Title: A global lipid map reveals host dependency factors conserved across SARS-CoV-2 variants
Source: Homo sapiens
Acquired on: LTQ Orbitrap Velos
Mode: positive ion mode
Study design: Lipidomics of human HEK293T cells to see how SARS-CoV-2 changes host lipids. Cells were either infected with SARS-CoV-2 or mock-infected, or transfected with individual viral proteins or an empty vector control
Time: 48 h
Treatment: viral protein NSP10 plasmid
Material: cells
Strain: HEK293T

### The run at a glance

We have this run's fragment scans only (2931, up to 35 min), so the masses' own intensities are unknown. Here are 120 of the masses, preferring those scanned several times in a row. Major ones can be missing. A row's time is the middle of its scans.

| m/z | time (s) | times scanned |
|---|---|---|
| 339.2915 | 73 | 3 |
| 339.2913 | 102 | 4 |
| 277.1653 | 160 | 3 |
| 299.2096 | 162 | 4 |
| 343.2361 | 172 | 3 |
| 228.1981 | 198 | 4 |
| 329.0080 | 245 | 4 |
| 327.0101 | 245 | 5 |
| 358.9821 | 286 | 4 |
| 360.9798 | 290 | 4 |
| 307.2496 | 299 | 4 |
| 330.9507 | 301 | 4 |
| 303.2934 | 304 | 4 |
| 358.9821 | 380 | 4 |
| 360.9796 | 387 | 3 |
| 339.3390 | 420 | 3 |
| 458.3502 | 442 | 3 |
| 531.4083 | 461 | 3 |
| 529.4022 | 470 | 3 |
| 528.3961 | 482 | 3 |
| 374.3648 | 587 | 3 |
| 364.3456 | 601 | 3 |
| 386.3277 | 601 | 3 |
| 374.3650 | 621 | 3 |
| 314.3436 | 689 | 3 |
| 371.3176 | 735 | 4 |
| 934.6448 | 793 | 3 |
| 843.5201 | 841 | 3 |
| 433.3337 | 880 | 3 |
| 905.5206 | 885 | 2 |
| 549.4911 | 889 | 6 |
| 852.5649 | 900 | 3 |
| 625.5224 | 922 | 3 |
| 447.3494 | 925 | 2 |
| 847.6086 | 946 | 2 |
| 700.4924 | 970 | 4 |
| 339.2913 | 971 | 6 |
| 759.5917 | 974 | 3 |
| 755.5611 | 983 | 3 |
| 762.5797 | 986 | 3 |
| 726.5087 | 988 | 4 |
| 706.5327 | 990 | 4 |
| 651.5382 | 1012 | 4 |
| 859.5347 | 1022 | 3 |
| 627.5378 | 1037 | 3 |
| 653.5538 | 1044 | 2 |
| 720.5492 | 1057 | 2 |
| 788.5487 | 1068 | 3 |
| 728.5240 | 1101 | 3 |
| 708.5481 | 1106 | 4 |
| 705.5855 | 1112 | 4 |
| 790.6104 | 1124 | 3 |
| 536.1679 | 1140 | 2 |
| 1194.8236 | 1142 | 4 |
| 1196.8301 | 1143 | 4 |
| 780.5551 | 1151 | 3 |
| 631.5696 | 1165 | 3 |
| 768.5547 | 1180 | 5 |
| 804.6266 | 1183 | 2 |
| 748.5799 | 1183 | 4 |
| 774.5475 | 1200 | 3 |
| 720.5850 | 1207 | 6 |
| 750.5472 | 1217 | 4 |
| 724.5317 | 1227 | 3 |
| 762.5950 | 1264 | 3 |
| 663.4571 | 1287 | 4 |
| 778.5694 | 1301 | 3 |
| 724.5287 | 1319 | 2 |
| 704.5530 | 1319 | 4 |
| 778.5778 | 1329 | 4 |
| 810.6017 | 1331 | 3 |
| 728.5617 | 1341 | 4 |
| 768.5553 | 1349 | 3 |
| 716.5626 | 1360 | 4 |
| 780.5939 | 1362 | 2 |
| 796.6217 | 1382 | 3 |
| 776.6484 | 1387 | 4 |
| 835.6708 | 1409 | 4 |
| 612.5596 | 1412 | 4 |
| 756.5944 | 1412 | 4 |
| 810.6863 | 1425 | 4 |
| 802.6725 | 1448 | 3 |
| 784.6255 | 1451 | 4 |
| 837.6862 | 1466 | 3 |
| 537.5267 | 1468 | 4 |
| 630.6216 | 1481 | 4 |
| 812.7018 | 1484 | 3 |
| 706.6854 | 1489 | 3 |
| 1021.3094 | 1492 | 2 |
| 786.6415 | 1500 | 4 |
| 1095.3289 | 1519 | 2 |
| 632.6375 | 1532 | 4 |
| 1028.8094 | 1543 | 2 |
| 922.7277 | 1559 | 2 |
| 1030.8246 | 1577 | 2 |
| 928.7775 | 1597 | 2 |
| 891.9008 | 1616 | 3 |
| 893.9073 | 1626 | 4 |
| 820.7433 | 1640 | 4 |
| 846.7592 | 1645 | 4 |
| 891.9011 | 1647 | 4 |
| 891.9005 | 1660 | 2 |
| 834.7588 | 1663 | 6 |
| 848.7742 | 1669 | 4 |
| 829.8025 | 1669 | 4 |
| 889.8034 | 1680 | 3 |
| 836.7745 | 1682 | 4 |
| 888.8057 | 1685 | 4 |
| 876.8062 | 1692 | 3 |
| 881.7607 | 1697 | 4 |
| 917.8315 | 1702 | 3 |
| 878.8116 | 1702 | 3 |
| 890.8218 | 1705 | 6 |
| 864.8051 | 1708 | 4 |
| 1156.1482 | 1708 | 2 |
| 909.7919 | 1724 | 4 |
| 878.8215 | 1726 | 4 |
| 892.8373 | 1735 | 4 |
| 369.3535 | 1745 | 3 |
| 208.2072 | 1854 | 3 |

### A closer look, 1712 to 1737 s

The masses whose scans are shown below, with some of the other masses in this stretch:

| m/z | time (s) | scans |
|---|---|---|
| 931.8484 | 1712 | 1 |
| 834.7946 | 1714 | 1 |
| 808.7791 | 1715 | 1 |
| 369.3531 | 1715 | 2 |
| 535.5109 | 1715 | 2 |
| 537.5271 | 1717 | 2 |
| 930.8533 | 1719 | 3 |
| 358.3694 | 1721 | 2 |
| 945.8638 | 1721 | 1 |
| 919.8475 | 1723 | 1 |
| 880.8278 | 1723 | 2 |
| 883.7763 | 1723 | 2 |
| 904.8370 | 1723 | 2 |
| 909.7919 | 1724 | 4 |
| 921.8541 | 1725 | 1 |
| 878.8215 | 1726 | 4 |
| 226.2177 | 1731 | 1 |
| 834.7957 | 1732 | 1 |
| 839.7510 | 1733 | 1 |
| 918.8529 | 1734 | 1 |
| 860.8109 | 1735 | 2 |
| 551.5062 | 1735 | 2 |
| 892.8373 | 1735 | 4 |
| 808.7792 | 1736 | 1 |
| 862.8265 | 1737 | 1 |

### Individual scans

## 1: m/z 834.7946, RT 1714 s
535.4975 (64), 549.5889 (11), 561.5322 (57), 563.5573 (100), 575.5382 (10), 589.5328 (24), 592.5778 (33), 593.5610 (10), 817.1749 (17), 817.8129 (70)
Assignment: Best ion formula, uncertain: C53H104NO5+.

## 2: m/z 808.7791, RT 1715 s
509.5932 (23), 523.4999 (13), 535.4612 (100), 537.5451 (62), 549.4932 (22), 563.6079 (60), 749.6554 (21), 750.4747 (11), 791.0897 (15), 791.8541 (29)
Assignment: Best ion formula, uncertain: C51H102NO5+. Much of the strong signal is not assigned to this ion.

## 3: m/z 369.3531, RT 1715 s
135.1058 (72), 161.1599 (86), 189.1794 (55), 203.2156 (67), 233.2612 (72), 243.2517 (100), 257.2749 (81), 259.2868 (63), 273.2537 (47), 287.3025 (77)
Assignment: The ion is C27H45+. A better scan would help confirm this. Much of the strong signal is not assigned to this ion.

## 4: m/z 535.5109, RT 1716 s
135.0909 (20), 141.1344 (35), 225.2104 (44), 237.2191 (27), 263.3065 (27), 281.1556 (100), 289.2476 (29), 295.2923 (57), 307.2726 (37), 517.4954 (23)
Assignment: Unknown.

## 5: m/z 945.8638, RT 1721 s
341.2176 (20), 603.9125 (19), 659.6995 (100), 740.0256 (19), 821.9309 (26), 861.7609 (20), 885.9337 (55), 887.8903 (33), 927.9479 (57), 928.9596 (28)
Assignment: Best ion formula, uncertain: C59H113N2O6+. Another ion of the same compound would help confirm this.

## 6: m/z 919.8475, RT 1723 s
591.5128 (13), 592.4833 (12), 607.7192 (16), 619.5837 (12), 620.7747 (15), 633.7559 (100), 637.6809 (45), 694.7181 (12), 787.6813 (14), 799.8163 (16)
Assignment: Best ion formula, uncertain: C57H111N2O6+. Another ion of the same compound would help confirm this.

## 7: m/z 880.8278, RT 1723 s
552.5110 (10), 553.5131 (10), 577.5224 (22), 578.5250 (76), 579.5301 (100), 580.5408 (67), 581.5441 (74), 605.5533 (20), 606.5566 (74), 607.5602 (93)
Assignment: The ion is C55H108NO6+. What was isolated is the M+2 isotope of that ion.

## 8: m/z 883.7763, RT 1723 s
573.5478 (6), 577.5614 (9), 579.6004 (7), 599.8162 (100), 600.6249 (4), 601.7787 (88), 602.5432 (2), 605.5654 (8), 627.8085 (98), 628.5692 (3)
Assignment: The ion is C55H104NaO6+. A better scan would help confirm this. Much of the strong signal is not assigned to this ion.

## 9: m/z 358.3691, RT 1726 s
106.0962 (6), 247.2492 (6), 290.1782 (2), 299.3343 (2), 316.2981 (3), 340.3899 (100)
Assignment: Best ion formula, uncertain: C22H48NO2+.

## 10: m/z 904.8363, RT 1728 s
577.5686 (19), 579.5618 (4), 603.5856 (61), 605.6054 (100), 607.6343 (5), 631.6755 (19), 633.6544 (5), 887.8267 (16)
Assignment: The ion is C57H110NO6+. A better scan would help confirm this.

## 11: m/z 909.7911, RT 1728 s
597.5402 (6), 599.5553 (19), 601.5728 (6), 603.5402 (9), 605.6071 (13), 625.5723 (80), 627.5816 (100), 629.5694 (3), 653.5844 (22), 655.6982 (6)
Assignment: The ion is C57H106NaO6+. A better scan would help confirm this.

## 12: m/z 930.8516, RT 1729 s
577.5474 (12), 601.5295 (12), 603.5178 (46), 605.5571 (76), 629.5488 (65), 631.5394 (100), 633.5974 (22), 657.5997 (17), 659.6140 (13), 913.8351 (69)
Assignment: Best ion formula, uncertain: C59H112NO6+.

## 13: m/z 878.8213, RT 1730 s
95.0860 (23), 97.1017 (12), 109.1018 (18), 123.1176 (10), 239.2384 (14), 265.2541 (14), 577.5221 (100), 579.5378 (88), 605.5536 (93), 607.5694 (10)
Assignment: Lipid: TG 52:1 (C55H104O6, [M+NH4]+).
Annotated peaks: 95.0860 C7H11+; 97.1017 C7H13+; 109.1018 C8H13+; 123.1176 C9H15+; 239.2384 C16H31O+; 265.2541 C18H33O+; 577.5221 C37H69O4+; 579.5378 C37H71O4+; 605.5536 C39H73O4+; 607.5694 C39H75O4+

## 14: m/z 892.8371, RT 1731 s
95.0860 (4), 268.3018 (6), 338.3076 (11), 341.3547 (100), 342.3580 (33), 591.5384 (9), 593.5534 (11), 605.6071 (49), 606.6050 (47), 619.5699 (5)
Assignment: The ion is C56H110NO6+.

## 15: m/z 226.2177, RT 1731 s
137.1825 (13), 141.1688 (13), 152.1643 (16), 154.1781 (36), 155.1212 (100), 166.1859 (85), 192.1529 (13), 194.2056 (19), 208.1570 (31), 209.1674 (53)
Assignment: Best ion formula, uncertain: C14H28NO+. A better scan would help confirm this. Much of the strong signal is not assigned to this ion.

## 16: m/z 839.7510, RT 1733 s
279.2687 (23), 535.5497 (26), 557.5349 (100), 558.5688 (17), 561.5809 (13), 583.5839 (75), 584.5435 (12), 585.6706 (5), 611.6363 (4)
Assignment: Best ion formula, uncertain: C53H100NaO5+. Another ion of the same compound would help confirm this.

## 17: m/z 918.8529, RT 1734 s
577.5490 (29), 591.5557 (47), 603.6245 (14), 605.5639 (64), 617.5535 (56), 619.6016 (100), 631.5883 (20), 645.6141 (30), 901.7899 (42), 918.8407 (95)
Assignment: The ion is C58H112NO6+. A better scan would help confirm this.

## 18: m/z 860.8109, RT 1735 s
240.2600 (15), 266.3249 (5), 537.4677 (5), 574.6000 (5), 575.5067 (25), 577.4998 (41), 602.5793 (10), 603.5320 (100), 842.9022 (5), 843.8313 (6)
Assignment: The ion is C55H106NO5+.

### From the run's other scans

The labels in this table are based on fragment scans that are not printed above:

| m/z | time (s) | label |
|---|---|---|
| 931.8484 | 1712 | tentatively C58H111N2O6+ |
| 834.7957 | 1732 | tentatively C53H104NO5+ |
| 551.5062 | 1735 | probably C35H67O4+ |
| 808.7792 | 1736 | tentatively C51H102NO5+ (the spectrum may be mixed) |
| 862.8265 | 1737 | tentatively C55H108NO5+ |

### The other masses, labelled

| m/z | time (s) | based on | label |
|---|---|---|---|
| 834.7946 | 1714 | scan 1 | tentatively C53H104NO5+ |
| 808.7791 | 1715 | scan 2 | tentatively C51H102NO5+ (the spectrum may be mixed) |
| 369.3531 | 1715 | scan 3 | probably C27H45+ (the spectrum may be mixed) |
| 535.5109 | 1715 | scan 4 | not assigned |
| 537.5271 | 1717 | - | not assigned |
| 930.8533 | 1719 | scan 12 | tentatively C59H112NO6+ |
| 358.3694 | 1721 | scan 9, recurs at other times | tentatively C22H48NO2+ (perhaps background, or a peak's tail) |
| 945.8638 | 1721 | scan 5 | tentatively C59H113N2O6+ |
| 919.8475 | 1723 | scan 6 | tentatively C57H111N2O6+ |
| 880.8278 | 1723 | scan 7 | perhaps an isotope peak of C55H108NO6+ |
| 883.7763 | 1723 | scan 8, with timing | probably [M+Na]+ of the molecule that gives 878.8215 (TG 52:1) |
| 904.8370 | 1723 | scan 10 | probably C57H110NO6+ |
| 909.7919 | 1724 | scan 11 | probably C57H106NaO6+ |
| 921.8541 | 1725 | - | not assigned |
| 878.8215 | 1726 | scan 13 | TG 52:1, C55H104O6 [M+NH4]+ |
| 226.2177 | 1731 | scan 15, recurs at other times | tentatively C14H28NO+ (the spectrum may be mixed) (perhaps background, or a peak's tail) |
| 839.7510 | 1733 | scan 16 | tentatively C53H100NaO5+ |
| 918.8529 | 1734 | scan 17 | probably C58H112NO6+ |
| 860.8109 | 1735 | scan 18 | probably C55H106NO5+ |
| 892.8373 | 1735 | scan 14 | probably C56H110NO6+ |

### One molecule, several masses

- At 1726 s, 2 masses probably come from one molecule, TG 52:1 (C55H104O6): 878.8215 [M+NH4]+ and 883.7763 [M+Na]+.